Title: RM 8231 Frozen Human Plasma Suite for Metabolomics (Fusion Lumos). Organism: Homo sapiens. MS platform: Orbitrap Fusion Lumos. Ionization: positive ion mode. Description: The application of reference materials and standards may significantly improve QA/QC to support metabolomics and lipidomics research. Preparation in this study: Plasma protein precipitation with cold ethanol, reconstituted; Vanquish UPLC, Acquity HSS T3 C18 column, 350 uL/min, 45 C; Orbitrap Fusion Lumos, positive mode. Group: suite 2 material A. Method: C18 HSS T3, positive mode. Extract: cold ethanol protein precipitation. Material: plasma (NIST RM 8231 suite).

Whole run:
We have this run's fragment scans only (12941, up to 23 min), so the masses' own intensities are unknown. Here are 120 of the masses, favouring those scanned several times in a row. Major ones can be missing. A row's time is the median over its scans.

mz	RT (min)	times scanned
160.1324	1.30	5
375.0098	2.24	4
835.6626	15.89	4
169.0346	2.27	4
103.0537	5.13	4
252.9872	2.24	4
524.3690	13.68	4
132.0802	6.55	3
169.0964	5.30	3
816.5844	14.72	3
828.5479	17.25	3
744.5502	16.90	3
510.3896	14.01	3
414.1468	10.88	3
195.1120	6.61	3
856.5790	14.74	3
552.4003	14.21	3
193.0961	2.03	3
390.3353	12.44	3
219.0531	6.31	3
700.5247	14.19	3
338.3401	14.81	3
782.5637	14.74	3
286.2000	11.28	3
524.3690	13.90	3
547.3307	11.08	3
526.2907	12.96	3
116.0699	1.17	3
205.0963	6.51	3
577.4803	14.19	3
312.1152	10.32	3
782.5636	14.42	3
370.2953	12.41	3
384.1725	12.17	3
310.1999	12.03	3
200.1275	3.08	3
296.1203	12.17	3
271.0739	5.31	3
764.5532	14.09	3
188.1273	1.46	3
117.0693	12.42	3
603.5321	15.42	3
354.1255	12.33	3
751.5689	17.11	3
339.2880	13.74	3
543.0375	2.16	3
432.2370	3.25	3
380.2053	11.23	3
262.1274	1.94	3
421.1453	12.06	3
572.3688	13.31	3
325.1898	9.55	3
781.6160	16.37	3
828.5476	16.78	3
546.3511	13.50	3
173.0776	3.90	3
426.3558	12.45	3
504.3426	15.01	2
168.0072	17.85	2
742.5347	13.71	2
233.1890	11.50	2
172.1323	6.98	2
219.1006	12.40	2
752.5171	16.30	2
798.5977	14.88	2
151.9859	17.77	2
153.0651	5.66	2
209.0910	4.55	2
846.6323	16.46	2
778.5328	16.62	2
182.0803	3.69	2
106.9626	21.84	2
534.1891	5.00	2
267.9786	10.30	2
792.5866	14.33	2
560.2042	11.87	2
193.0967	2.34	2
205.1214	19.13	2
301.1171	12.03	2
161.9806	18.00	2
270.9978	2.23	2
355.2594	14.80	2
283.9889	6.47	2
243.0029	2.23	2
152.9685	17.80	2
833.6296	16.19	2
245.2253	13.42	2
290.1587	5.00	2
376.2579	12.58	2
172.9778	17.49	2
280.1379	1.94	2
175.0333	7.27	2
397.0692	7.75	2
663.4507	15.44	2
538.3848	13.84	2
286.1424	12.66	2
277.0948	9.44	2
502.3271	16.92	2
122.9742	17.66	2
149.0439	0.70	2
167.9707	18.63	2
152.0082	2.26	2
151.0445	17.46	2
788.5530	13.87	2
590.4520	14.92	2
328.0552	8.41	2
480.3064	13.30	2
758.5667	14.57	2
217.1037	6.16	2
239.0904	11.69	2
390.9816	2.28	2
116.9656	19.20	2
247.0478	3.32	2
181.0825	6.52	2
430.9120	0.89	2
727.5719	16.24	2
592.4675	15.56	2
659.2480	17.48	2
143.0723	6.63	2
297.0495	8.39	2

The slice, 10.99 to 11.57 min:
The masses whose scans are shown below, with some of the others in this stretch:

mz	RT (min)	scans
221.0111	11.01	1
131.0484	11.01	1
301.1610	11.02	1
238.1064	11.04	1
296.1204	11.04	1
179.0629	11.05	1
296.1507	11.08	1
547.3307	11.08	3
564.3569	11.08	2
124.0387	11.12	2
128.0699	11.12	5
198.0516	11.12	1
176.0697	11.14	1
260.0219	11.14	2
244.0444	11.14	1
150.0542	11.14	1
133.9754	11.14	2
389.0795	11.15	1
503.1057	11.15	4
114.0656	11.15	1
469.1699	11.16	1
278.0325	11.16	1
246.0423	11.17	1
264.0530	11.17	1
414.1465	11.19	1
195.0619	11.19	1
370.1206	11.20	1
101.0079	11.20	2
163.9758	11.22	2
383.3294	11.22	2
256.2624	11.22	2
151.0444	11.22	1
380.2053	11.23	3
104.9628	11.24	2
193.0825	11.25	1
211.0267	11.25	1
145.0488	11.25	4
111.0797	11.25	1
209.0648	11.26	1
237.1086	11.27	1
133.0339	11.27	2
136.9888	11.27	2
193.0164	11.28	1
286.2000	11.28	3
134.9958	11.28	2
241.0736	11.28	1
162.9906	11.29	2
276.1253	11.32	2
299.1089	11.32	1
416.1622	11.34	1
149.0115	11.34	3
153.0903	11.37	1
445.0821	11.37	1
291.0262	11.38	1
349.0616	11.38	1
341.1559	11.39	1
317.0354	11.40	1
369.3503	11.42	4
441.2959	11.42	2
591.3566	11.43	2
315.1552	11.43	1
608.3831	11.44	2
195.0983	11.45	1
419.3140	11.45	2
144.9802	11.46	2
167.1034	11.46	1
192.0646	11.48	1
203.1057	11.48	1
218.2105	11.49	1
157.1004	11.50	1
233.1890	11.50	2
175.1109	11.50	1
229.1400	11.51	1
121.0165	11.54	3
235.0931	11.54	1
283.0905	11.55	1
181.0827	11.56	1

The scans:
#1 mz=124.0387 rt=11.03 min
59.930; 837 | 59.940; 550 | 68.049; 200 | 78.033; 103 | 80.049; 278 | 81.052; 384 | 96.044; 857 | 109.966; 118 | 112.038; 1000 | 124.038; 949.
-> Ion C6H6NO2+, likely [M+H]+ of C6H5NO2; structure open. Confidence 0.72.
Ranked candidates for C6H5NO2 [M+H]+: nicotinic acid, O=C(O)c1cccnc1: 0.22; 5-hydroxypyridine-2-carbaldehyde, O=Cc1ccc(O)cn1: 0.11; not listed: 0.67
Peaks: m/z 68.049 C4H6N+ (loss of C2O2); m/z 78.033 C5H4N+ (loss of CH2O2); m/z 80.049 C5H6N+ (loss of CO2); m/z 96.044 C5H6NO+ (loss of CO); m/z 124.038 precursor

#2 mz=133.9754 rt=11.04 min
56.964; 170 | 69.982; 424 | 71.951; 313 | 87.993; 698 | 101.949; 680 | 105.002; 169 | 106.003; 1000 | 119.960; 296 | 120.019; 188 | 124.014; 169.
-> Losses from the precursor: CH4O to 101.949. Formula: undetermined. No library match.

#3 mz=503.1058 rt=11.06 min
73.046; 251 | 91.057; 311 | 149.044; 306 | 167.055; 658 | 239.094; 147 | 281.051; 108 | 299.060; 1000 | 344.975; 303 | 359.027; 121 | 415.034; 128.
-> Small ions: 167.055 C6H7N4O2+. Formula: undetermined. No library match.

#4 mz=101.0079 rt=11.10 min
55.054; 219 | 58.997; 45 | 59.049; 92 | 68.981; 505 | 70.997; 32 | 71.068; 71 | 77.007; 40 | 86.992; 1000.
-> Likely magnesium adduct ion: MgC2H5O3+. Confidence 0.97.

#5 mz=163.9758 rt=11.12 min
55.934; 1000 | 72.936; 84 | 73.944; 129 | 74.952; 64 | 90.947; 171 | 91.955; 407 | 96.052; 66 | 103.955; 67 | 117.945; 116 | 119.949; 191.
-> Likely inorganic or metal-containing ion. Confidence 0.80.

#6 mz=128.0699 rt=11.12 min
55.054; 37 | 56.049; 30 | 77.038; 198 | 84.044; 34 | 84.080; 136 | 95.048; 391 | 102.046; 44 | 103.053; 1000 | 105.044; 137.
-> The ion is C6H10NO2+. Some main peaks are unassigned, so the spectrum may be mixed.

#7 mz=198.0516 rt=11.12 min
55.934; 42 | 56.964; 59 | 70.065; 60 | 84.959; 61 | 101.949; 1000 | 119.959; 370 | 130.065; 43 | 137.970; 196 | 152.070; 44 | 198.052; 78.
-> Best ion formula, uncertain: C10H9NNaO2+. This ion alone may not settle the call. Some main peaks are unassigned, so the spectrum may be mixed.

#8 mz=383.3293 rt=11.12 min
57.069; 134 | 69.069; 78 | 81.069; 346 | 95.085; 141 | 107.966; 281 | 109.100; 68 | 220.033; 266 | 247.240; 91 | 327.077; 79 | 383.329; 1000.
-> Ion C27H43O+, likely [M+H]+ of C27H42O; structure open. Confidence 0.73.
Ranked candidates for C27H42O [M+H]+: 3,5-cholestadien-7-one, CC(C)CCCC(C)C1CCC2C3C(=O)C=C4C=CCCC4(C)C3CCC12C: 0.27; CC(C)CCCC(C)C1CCC2C3C=CC4=CC(O)C=CC4(C)C3CCC12C: 0.11; CC(C)CCCC(C)C1CCC2C3C(C=O)=C4C=CCCC4(C)C3CCC12C: 0.04; CC(C)CCCC(C)C1CCC2C3CC(=O)C4=CC=CCC4(C)C3CCC12C: 0.03; not listed: 0.55
Peaks: m/z 57.069 C4H9+; m/z 69.069 C5H9+; m/z 81.069 C6H9+; m/z 95.085 C7H11+; m/z 109.100 C8H13+; m/z 247.240 C18H31+; m/z 383.329 precursor

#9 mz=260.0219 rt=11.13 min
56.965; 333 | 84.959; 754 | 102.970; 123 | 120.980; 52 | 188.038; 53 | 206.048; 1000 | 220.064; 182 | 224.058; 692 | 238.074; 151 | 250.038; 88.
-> Likely calcium adduct ion: CaC11H10NO4+. Confidence 0.88.

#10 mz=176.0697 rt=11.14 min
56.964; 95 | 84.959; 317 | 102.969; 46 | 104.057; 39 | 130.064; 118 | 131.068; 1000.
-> Best ion formula, uncertain: C10H10NO2+. Some main peaks are unassigned, so the spectrum may be mixed.

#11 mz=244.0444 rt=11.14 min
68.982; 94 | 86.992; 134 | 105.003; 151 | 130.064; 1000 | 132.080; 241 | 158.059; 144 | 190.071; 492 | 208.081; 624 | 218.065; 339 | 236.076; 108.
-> Formula: undetermined. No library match.

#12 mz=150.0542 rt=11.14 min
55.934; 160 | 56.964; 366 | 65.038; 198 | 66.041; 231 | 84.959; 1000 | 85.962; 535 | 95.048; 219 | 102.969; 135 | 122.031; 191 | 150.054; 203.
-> Best ion formula, uncertain: C8H8NO2+. Some main peaks are unassigned, so the spectrum may be mixed.

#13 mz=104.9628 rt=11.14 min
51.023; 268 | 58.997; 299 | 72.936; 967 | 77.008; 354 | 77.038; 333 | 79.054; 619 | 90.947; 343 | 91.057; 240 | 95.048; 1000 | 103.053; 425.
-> Losses from the precursor: CH4O to 72.936. Formula: undetermined. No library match.

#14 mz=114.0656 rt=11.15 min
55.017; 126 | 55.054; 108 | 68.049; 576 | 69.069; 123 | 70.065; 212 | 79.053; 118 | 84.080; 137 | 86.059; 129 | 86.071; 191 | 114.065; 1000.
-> Ion C4H8N3O+, likely [M+H]+ of C4H7N3O; structure open.

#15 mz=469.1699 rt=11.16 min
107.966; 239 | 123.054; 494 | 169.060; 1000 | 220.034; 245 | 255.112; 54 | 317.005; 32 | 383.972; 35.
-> Small ions: 169.060 C7H9N2O3+, 123.054 C6H7N2O+. Formula: undetermined. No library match.

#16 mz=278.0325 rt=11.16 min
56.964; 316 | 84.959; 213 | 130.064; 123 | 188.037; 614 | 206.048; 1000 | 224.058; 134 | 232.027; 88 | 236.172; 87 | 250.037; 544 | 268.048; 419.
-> Likely calcium adduct ion: CaC11H12NO5+. Confidence 0.56.

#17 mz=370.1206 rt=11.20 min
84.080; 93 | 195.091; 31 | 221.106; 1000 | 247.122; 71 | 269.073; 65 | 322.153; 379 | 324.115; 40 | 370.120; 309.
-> Ion C19H20N3O3S+, likely [M+H]+ of C19H19N3O3S; structure open. Confidence 0.88. Class: Benzothiazepines.
Ranked candidates for C19H19N3O3S [M+H]+: O=C(O)CN1CCN(C2=Nc3ccccc3[S+]([O-])c3ccccc32)CC1 (in silico): 0.17; not listed: 0.83
Peaks: m/z 84.080 C5H10N+; m/z 221.106 C15H13N2+; m/z 247.122 C17H15N2+; m/z 269.073 C15H13N2OS+; m/z 322.153 C19H20N3O2+ (loss of OS); m/z 324.115 C18H18N3OS+ (loss of CH2O2); m/z 370.120 precursor

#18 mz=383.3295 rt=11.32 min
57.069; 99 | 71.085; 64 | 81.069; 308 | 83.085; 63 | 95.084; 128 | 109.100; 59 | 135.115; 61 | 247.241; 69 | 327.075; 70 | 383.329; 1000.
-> [M+H]+ of C27H42O; a weak lead is 3,5-cholestadien-7-one, CC(C)CCCC(C)C1CCC2C3C(=O)C=C4C=CCCC4(C)C3CCC12C or something close to it. Confidence 0.51. Class: Steroids and steroid derivatives.
Ranked candidates for C27H42O [M+H]+: 3,5-cholestadien-7-one, CC(C)CCCC(C)C1CCC2C3C(=O)C=C4C=CCCC4(C)C3CCC12C: 0.41; CC(C)CCCC(C)C1CCC2C3=CC=C4CC(=O)CCC4(C)C3CCC21C: 0.20; CC(C)CCCC(C)C1CCC2C3=CC(=O)C4CC=CCC4(C)C3CCC21C: 0.06; not listed: 0.33
Peaks: m/z 57.069 C4H9+; m/z 71.085 C5H11+; m/z 81.069 C6H9+; m/z 83.085 C6H11+; m/z 95.084 C7H11+; m/z 109.100 C8H13+; m/z 135.115 C10H15+; m/z 247.241 C18H31+; m/z 383.329 precursor

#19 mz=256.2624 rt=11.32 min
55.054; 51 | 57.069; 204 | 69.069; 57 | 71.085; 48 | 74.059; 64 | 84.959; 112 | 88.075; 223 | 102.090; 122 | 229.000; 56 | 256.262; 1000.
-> [M+H]+ of C16H33NO; probably Palmitamide, CCCCCCCCCCCCCCCC(N)=O or a near isomer. Confidence 0.76.
Ranked candidates for C16H33NO [M+H]+: Palmitamide, CCCCCCCCCCCCCCCC(N)=O: 0.44; not listed: 0.56
Peaks: m/z 55.054 C4H7+; m/z 57.069 C4H9+; m/z 69.069 C5H9+; m/z 71.085 C5H11+; m/z 74.059 C3H8NO+; m/z 88.075 C4H10NO+; m/z 102.090 C5H12NO+; m/z 256.262 precursor

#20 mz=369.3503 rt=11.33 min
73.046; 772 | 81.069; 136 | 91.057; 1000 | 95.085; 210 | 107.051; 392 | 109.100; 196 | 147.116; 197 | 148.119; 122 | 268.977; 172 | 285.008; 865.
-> The ion is C27H45+. This scan alone may not settle the call. Some main peaks are unassigned, so the spectrum may be mixed.

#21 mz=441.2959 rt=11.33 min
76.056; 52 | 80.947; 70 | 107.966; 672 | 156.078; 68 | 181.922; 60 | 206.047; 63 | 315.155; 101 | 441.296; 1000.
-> Best ion formula, uncertain: C26H42NaO4+.

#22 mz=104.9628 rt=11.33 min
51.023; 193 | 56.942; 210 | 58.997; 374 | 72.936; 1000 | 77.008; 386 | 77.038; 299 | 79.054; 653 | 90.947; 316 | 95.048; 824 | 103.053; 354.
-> Losses from the precursor: CH4O to 72.936. Formula: undetermined. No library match.

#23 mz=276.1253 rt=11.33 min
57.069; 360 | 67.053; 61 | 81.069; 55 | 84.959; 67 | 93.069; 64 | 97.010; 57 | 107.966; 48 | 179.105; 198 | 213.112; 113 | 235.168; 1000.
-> The ion is C12H22NO4S+. This scan alone may not settle the call. Some main peaks are unassigned, so the spectrum may be mixed.

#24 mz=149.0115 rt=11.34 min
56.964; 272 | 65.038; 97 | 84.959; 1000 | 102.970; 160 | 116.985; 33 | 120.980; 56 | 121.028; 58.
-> Likely calcium adduct ion: CaC3H9O4+. This scan alone may not settle the call. Confidence 0.94.

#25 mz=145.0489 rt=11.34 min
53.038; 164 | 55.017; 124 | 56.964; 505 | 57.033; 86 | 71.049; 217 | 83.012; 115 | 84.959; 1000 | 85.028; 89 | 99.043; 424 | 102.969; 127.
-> The ion is C6H9O4+. May be an in-source fragment. Some main peaks are unassigned, so the spectrum may be mixed.

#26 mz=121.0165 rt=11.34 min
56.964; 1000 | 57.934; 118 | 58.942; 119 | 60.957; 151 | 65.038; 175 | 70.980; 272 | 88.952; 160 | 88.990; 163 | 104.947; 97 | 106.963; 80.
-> Likely calcium adduct ion: CaC2H9O3+. Confidence 0.84.

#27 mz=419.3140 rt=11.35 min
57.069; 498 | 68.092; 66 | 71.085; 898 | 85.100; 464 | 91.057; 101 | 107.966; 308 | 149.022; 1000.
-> Tentative formulas, best first: C26H43O4+ 0.82. If right, neutral C26H42O4, [M+H]+. Assuming C26H43O4+: fragments: 149.022 C8H5O3+, 85.100 C6H13+, 71.085 C5H11+, 57.069 C4H9+. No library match.

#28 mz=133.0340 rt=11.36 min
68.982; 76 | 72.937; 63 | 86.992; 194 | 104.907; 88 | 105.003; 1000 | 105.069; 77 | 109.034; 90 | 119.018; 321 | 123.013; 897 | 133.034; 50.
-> Likely magnesium adduct ion: MgC3H9O4+. Confidence 0.97.

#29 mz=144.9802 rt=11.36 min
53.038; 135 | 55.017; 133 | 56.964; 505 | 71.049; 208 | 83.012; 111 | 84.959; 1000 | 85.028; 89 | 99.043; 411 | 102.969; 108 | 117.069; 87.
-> Losses from the precursor: C2H2O to 102.969, C2H4O2 to 84.959. Small ions: 83.012 C4H3O2+. Formula: undetermined. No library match.

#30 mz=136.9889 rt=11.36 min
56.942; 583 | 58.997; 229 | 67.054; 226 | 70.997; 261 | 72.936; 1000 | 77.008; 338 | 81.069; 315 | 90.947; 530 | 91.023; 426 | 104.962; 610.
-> Likely iron adduct ion: FeC2H9O3+. Confidence 0.97.

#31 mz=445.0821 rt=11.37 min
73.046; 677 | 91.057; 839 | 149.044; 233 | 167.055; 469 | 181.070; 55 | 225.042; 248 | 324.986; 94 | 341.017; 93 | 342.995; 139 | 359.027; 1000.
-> Likely siloxane background ion. Confidence 0.95.

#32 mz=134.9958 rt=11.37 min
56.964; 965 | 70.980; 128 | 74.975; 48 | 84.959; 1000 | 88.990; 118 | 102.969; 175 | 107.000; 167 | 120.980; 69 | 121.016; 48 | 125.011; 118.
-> Likely calcium adduct ion: CaC2H7O4+. Confidence 0.78.

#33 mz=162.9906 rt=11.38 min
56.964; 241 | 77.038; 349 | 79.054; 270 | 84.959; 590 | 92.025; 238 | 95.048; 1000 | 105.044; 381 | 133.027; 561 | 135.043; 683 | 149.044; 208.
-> Likely calcium adduct ion: CaC3H7O5+. Confidence 0.51.

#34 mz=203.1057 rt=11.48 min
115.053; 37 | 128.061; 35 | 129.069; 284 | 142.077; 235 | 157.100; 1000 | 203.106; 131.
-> The ion is C13H15O2+. Confidence 1.00.
Peaks: m/z 129.069 C10H9+ (loss of C3H6O2); m/z 142.077 C11H10+•; m/z 157.100 C12H13+ (loss of CH2O2); m/z 203.106 precursor

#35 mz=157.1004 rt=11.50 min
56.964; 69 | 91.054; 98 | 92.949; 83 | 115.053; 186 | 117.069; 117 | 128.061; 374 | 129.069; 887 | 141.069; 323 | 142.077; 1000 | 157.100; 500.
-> The ion is C12H13+. Confidence 1.00.
Peaks: m/z 91.054 C7H7+ (loss of C5H6); m/z 115.053 C9H7+ (loss of C3H6); m/z 117.069 C9H9+ (loss of C3H4); m/z 128.061 C10H8+•; m/z 129.069 C10H9+ (loss of C2H4); m/z 141.069 C11H9+ (loss of CH4); m/z 142.077 C11H10+•; m/z 157.100 precursor

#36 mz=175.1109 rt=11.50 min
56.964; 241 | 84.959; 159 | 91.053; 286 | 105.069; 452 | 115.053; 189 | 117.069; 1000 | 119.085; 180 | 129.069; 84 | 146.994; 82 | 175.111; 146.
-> The ion is C12H15O+. Confidence 0.99.
Peaks: m/z 91.053 C7H7+ (loss of C5H8O); m/z 105.069 C8H9+ (loss of C4H6O); m/z 115.053 C9H7+ (loss of C3H8O); m/z 117.069 C9H9+ (loss of C3H6O); m/z 119.085 C9H11+ (loss of C3H4O); m/z 129.069 C10H9+ (loss of C2H6O); m/z 175.111 precursor

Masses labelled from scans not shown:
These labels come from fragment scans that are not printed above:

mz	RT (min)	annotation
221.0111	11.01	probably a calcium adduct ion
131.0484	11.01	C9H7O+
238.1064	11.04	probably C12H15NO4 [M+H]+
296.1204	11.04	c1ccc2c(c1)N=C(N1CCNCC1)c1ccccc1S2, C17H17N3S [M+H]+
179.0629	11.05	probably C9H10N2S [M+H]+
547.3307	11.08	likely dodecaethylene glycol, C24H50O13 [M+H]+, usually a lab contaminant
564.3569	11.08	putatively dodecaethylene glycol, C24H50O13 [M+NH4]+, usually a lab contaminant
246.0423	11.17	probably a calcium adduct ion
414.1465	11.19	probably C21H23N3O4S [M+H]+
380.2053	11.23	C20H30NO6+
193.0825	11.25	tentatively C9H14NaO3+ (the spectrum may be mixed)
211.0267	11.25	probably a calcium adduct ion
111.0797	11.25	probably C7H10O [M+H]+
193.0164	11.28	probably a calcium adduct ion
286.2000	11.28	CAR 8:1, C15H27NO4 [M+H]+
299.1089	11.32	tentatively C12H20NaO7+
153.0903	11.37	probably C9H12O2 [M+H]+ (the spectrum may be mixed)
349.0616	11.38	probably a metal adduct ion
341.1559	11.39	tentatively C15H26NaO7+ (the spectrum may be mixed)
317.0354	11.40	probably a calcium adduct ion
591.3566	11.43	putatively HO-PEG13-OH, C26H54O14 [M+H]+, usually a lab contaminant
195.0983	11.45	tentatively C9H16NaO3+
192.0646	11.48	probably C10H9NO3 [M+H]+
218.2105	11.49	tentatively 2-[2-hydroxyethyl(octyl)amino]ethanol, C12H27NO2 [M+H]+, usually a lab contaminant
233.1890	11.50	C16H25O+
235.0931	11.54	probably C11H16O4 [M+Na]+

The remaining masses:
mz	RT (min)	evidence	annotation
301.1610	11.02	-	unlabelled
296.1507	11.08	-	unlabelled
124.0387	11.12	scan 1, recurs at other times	probably C6H5NO2 [M+H]+ (perhaps background, or a peak's tail)
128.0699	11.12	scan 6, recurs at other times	probably C6H10NO2+ (the spectrum may be mixed) (perhaps background, or a peak's tail)
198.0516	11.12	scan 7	tentatively C10H9NNaO2+ (the spectrum may be mixed)
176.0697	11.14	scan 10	tentatively C10H10NO2+ (the spectrum may be mixed)
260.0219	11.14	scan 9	probably a calcium adduct ion
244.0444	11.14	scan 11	unlabelled
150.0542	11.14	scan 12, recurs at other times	tentatively C8H8NO2+ (the spectrum may be mixed) (perhaps background, or a peak's tail)
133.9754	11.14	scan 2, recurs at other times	unlabelled (perhaps background, or a peak's tail)
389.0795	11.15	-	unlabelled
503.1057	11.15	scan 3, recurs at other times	unlabelled (perhaps background, or a peak's tail)
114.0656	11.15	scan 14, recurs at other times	probably C4H7N3O [M+H]+ (perhaps background, or a peak's tail)
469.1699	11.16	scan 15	unlabelled
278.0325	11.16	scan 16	probably a calcium adduct ion
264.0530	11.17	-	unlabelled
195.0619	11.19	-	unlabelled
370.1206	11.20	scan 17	probably C19H19N3O3S [M+H]+
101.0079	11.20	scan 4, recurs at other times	probably a magnesium adduct ion (perhaps background, or a peak's tail)
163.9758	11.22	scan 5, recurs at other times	probably an inorganic or metal-containing ion (perhaps background, or a peak's tail)
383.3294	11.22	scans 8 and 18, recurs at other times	tentatively 3,5-cholestadien-7-one or an isomer, C27H42O [M+H]+ (perhaps background, or a peak's tail)
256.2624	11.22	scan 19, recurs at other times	likely Palmitamide or an isomer, C16H33NO [M+H]+, usually a lab contaminant (perhaps background, or a peak's tail)
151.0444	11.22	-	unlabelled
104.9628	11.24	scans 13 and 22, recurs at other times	unlabelled (perhaps background, or a peak's tail)
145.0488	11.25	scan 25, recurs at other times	probably C6H9O4+ (the spectrum may be mixed) (perhaps background, or a peak's tail)
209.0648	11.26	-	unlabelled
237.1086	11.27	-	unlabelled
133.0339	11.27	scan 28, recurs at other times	probably a magnesium adduct ion (perhaps background, or a peak's tail)
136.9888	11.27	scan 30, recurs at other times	probably an iron adduct ion (perhaps background, or a peak's tail)
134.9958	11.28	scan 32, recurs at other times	probably a calcium adduct ion (perhaps background, or a peak's tail)
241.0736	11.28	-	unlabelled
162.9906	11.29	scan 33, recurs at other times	probably a calcium adduct ion (perhaps background, or a peak's tail)
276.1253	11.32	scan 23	probably C12H22NO4S+ (the spectrum may be mixed)
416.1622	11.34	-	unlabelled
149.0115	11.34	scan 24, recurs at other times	probably a calcium adduct ion (perhaps background, or a peak's tail)
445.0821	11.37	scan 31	probably a siloxane background ion
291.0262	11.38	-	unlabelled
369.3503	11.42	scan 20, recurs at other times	probably C27H45+ (the spectrum may be mixed) (perhaps background, or a peak's tail)
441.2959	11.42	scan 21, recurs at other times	tentatively C26H42NaO4+ (perhaps background, or a peak's tail)
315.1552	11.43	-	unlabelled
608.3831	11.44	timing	probably [M+NH4]+ of the molecule that gives 591.3566 (putatively HO-PEG13-OH), usually a lab contaminant
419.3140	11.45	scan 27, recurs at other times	unlabelled (perhaps background, or a peak's tail)
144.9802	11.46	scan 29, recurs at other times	unlabelled (perhaps background, or a peak's tail)
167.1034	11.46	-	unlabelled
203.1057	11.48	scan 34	C13H15O2+
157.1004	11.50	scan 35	C12H13+
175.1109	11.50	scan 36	C12H15O+
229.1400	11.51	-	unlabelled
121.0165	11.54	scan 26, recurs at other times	probably a calcium adduct ion (perhaps background, or a peak's tail)
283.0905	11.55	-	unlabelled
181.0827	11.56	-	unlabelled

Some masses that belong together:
- At 11.43 min, 2 masses probably come from one molecule, putatively HO-PEG13-OH (C26H54O14), usually a lab contaminant: 591.3566 [M+H]+ and 608.3831 [M+NH4]+.